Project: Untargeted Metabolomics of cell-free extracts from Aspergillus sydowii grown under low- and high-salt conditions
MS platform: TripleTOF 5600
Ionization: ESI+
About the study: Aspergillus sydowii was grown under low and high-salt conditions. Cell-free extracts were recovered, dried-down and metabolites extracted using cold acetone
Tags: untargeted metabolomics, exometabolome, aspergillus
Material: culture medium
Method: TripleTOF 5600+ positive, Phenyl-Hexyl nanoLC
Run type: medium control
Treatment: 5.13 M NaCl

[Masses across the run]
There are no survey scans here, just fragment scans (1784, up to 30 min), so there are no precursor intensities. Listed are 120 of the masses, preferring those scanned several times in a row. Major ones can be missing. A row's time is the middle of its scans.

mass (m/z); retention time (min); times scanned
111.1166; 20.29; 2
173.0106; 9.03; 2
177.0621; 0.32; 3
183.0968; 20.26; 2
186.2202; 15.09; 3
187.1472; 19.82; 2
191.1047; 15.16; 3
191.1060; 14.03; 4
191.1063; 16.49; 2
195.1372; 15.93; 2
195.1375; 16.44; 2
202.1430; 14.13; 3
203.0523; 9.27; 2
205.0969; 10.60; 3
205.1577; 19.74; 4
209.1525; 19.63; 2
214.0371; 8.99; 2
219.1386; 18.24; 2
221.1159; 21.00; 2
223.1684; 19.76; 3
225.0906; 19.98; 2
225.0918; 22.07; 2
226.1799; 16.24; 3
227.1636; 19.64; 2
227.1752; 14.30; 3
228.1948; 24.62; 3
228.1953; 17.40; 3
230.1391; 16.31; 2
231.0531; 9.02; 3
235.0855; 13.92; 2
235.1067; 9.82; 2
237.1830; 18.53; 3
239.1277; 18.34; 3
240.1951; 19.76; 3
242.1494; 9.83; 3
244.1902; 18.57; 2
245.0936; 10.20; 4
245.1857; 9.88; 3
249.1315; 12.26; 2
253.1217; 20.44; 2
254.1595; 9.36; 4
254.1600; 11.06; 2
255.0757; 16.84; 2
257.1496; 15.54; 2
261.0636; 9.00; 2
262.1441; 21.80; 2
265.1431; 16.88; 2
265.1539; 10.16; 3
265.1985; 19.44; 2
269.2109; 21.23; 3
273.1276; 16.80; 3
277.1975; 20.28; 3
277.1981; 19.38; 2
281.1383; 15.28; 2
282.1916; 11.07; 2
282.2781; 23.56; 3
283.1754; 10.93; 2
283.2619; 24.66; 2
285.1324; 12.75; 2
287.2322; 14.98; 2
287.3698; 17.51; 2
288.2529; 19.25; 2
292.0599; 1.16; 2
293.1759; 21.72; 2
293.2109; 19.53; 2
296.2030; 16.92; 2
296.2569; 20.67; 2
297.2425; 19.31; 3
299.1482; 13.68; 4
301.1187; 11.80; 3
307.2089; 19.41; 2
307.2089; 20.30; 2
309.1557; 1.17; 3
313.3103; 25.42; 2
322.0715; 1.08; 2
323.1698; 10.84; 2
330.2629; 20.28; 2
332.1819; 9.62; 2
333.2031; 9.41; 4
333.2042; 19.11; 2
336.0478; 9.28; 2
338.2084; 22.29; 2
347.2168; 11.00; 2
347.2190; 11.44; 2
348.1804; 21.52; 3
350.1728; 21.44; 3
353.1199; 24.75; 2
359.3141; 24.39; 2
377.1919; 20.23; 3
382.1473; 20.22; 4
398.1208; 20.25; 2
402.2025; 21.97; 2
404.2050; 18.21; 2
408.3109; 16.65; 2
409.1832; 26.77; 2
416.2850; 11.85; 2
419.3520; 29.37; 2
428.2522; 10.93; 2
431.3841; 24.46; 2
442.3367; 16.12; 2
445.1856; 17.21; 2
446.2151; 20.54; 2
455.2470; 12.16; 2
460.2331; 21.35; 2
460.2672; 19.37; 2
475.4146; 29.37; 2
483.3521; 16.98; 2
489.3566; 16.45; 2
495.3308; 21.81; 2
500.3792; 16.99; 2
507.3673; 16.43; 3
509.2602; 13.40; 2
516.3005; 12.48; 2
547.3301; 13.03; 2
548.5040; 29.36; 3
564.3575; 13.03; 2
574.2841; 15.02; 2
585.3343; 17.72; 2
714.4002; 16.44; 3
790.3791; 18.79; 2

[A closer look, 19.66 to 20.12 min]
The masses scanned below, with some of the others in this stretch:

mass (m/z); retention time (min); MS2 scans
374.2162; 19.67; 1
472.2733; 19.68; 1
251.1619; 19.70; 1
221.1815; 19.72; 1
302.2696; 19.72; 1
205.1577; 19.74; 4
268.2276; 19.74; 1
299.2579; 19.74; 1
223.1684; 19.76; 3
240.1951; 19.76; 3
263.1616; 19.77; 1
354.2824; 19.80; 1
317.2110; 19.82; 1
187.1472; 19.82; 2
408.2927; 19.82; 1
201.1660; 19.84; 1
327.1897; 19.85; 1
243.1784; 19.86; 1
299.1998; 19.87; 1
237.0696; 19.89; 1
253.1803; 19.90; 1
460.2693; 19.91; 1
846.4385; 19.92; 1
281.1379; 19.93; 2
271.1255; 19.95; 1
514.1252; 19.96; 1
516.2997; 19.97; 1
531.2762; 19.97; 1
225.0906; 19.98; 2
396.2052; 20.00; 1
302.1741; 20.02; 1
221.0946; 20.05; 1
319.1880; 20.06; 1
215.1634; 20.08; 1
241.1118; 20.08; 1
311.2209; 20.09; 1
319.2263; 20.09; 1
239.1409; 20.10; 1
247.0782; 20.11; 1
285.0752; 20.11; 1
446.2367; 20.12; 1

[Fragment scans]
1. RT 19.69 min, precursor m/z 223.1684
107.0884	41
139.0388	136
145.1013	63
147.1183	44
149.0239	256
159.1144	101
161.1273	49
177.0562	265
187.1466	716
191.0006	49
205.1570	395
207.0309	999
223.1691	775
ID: C14H23O2+; most likely C14H22O2 as [M+H]+. No structure assigned.

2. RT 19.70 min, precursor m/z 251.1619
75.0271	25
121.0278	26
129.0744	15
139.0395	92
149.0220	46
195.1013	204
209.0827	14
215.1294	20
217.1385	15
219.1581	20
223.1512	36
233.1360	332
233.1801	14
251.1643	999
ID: Tentative composition C15H23O3+.

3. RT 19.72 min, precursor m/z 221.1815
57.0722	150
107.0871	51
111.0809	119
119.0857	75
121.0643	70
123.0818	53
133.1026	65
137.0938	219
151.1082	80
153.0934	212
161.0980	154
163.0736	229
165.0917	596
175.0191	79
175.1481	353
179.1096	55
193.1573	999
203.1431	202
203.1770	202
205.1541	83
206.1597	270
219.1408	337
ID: No formula scored well. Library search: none.

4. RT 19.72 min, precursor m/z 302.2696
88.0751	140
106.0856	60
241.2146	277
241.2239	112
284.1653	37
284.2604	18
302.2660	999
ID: C17H36NO3+; most likely C17H35NO3 as [M+H]+. No structure assigned. Estimated probability 0.92.
Peak formulas, by exact mass: 302.2660 precursor; 284.2604 C17H34NO2+ (H2O lost); 241.2146 C15H29O2+ (C2H7NO lost); 106.0856 C4H12NO2+; 88.0751 C4H10NO+
Candidates for C17H35NO3 [M+H]+, with the chance of each: N,N-bis(2-hydroxyethyl)tridecanamide, CCCCCCCCCCCCC(=O)N(CCO)CCO 41%; 2-(2-hydroxyethylamino)ethyl tridecanoate, CCCCCCCCCCCCC(=O)OCCNCCO 19%; not listed 40%

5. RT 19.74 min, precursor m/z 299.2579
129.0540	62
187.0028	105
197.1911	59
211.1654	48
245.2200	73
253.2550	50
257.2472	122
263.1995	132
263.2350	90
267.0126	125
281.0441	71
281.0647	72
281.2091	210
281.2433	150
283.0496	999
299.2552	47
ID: Tentative composition C18H35O3+. Much of the strong signal is not assigned to this ion.

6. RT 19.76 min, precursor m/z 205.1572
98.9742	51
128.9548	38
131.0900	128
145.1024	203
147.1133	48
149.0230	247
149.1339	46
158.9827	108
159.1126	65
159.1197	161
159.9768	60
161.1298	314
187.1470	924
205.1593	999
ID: Elutes with scan 1, and together they fit one molecule, C14H22O2, as [M+H]+ there and [M+H-H2O]+ here. So this ion is probably C14H21O+.
Peak formulas, by exact mass: 205.1593 precursor; 187.1470 C14H19+ (H2O lost); 149.1339 C11H17+ (C3H4O lost); 145.1024 C11H13+ (C3H8O lost)

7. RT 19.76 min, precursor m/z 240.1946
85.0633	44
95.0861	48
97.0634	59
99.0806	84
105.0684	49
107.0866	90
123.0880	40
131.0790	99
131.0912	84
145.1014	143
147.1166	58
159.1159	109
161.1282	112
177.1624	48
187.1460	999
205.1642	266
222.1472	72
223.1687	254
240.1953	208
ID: Comes out with scan 1, and together they fit one molecule, C14H22O2, as [M+H]+ there and [M+NH4]+ here. So this ion is probably C14H26NO2+.

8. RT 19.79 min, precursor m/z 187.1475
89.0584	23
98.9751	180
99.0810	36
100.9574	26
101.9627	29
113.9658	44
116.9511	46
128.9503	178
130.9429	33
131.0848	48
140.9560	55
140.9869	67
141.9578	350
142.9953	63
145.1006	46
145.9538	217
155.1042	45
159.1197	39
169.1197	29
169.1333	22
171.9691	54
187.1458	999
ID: Losses from the precursor: C3H6 to 145.1006, C4H8 to 131.0848. No formula scored well. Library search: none.

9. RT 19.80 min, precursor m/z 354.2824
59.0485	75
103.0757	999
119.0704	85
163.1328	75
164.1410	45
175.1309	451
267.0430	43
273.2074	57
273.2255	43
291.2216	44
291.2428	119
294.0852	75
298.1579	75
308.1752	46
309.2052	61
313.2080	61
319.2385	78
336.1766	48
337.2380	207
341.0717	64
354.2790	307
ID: [M+NH4]+ of C17H36O6; best candidate, uncertain: CCCCOCCOCCOCOCCOCCOCCCC. This scan alone may not settle the call. Estimated probability 0.56.
Peak formulas, by exact mass: 273.2074 C15H29O4+; 163.1328 C8H19O3+; 119.0704 C5H11O3+; 103.0757 C5H11O2+; 59.0485 C3H7O+
Candidates for C17H36O6 [M+NH4]+, with the chance of each: CCCCOCCOCCOCOCCOCCOCCCC 56%; not listed 44%

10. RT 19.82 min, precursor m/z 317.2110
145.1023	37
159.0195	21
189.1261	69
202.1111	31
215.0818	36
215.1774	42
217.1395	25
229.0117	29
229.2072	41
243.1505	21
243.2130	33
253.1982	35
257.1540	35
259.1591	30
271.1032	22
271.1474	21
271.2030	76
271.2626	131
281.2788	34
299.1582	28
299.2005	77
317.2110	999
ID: C20H29O3+; most likely C20H28O3 as [M+H]+. No structure assigned.

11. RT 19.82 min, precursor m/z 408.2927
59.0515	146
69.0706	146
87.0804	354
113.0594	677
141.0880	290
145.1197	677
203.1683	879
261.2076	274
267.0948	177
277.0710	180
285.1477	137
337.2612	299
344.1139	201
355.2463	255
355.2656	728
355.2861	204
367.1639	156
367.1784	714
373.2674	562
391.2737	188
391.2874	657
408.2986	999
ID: By mass alone: 69.0706 C5H9+. No formula scored well. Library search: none.

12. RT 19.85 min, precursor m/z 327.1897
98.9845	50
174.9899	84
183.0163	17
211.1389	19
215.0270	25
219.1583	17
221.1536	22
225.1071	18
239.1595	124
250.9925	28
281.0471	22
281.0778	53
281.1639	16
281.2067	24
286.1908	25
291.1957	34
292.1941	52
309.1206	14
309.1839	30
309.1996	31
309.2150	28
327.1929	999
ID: Tentative composition C19H28NaO3+. This ion alone may not settle the call.

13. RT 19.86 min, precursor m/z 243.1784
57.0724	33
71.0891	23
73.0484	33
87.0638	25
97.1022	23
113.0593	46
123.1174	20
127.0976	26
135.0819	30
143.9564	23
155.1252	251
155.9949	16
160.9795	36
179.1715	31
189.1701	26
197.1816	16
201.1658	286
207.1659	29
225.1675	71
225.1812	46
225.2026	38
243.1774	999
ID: Losses from the precursor: H2O to 225.1675. By mass alone: 123.1174 C9H15+, 97.1022 C7H13+. No formula scored well. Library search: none.

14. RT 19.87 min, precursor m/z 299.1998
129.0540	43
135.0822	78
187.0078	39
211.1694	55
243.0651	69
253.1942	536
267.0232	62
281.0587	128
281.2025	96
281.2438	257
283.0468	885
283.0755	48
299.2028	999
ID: Ion formula C20H27O2+; adduct and structure open. This scan alone may not settle the call.

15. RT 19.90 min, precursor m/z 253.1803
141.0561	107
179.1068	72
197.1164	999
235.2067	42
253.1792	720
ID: Losses from the precursor: C4H8 to 197.1164. Tentative formulas, best first: C15H25O3+, score 0.63. Top candidate: [M+H]+ of C15H24O3. Assuming C15H25O3+: fragment formulas: 197.1164 C11H17O3+, 179.1068 C11H15O2+, 141.0561 C7H9O3+. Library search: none.

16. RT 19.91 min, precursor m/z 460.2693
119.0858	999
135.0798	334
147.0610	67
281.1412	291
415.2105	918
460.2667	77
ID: Tentative composition C26H38NO6+. Estimated probability 0.59.
Peak formulas, by exact mass: 460.2667 precursor; 415.2105 C24H31O6+ (C2H7N lost); 135.0798 C9H11O+; 119.0858 C9H11+

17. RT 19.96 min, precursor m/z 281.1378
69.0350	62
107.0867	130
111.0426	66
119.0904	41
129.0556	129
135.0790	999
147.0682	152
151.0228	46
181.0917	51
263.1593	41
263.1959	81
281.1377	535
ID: Ion formula C15H21O5+; adduct and structure open. Estimated probability 0.99.
Peak formulas, by exact mass: 281.1377 precursor; 135.0790 C9H11O+; 129.0556 C6H9O3+; 111.0426 C6H7O2+; 107.0867 C8H11+; 69.0350 C4H5O+
Candidates for C15H22O6 [M+H-H2O]+, with the chance of each: Cc1ccc(C2OC(CO)C(O)C(C(O)CO)O2)cc1C 10%; Cc1ccc(C2OCC(O)C(C(O)C(O)CO)O2)cc1C 5%; not listed 85%

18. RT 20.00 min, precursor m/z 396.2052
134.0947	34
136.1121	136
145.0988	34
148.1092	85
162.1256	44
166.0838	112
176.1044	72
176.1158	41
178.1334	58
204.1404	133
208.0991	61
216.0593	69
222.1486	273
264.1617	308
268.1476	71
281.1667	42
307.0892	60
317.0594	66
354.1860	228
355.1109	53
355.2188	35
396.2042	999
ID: Losses from the precursor: C5H8O4 to 264.1617. By mass alone: 136.1121 C9H14N+. No formula scored well. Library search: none.

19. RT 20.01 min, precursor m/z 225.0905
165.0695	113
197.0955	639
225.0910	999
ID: Ion formula C15H13O2+; adduct and structure open. Estimated probability 1.00.
Peak formulas, by exact mass: 225.0910 precursor; 197.0955 C14H13O+ (CO lost); 165.0695 C13H9+ (C2H4O2 lost)
Candidates for C15H14O3 [M+H-H2O]+, with the chance of each: methyl 2-hydroxy-2,2-diphenylacetate, COC(=O)C(O)(c1ccccc1)c1ccccc1 49%; not listed 51%

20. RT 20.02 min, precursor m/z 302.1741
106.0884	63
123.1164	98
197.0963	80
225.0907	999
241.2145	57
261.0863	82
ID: Tentative formulas, best first: C18H24NO3+, score 0.70. Top candidate: [M+H]+ of C18H23NO3. Assuming C18H24NO3+: fragment formulas: 225.0907 C15H13O2+, 197.0963 C14H13O+, 123.1164 C9H15+. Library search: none.

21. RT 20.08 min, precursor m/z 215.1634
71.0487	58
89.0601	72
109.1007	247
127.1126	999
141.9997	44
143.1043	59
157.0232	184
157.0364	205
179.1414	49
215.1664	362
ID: C12H23O3+; most likely C12H22O3 as [M+H]+. No structure assigned. Estimated probability 0.73.
Peak formulas, by exact mass: 215.1664 precursor; 179.1414 C12H19O+ (2 H2O lost); 127.1126 C8H15O+ (C4H8O2 lost); 109.1007 C8H13+; 71.0487 C4H7O+
Candidates for C12H22O3 [M+H]+, with the chance of each: (3-methyloxiran-2-yl)methyl octanoate, CCCCCCCC(=O)OCC1OC1C 18%; CCCCCCCC(=O)OCC=CCO (in silico) 3%; not listed 79%

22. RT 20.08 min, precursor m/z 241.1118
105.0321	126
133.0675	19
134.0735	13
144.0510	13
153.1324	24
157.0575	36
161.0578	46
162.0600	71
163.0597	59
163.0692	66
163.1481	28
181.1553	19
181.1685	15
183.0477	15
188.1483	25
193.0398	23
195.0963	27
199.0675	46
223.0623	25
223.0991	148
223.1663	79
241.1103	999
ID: No formula scored well. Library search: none.

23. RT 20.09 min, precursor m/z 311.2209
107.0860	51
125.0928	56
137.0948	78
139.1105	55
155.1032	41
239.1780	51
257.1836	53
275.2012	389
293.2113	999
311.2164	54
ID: C18H31O4+; most likely C18H30O4 as [M+H]+. No structure assigned. Estimated probability 0.76.
Peak formulas, by exact mass: 293.2113 C18H29O3+ (H2O lost); 275.2012 C18H27O2+ (2 H2O lost); 239.1780 C18H23+; 139.1105 C9H15O+; 137.0948 C9H13O+; 107.0860 C8H11+

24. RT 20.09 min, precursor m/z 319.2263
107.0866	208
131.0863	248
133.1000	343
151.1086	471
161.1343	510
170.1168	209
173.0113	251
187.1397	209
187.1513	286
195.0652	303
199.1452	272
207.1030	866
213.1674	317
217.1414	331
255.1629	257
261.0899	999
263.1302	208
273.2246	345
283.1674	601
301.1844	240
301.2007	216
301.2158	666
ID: Losses from the precursor: H2O to 301.2158. By mass alone: 131.0863 C10H11+, 107.0866 C8H11+. No formula scored well. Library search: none.

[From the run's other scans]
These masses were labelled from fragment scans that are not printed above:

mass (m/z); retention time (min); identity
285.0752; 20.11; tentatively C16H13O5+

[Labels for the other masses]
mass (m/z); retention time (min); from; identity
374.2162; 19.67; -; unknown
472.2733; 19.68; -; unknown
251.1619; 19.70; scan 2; tentatively C15H23O3+
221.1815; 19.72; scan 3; unknown
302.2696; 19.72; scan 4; probably C17H35NO3 [M+H]+
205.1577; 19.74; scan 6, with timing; probably [M+H-H2O]+ of the molecule that gives 223.1684 (C14H22O2)
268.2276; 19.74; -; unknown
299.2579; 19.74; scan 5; tentatively C18H35O3+ (the spectrum may be mixed)
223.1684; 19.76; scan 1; probably C14H22O2 [M+H]+
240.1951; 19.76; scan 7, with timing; probably [M+NH4]+ of the molecule that gives 223.1684 (C14H22O2)
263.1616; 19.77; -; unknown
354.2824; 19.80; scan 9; tentatively CCCCOCCOCCOCOCCOCCOCCCC, C17H36O6 [M+NH4]+, usually a lab contaminant
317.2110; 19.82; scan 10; probably C20H28O3 [M+H]+
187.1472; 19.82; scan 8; unknown
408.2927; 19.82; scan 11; unknown
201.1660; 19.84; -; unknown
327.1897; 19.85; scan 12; tentatively C19H28NaO3+
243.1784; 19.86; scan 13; unknown
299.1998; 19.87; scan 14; probably C20H27O2+
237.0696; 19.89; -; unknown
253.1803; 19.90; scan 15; unknown
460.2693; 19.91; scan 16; tentatively C26H38NO6+
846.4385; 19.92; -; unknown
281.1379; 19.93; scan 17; C15H21O5+
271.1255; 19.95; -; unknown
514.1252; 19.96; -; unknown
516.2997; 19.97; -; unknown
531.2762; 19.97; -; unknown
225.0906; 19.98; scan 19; C15H13O2+
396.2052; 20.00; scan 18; unknown
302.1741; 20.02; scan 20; unknown
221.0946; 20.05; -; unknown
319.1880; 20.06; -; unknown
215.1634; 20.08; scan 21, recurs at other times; probably C12H22O3 [M+H]+ (perhaps background, or a peak's tail)
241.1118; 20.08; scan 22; unknown
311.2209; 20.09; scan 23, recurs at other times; probably C18H30O4 [M+H]+ (perhaps background, or a peak's tail)
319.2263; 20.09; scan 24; unknown
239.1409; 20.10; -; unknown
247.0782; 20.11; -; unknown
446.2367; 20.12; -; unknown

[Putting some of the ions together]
- At 19.76 min, 3 masses probably come from one molecule, C14H22O2: 223.1684 [M+H]+, 240.1951 [M+NH4]+ and 205.1577 [M+H-H2O]+.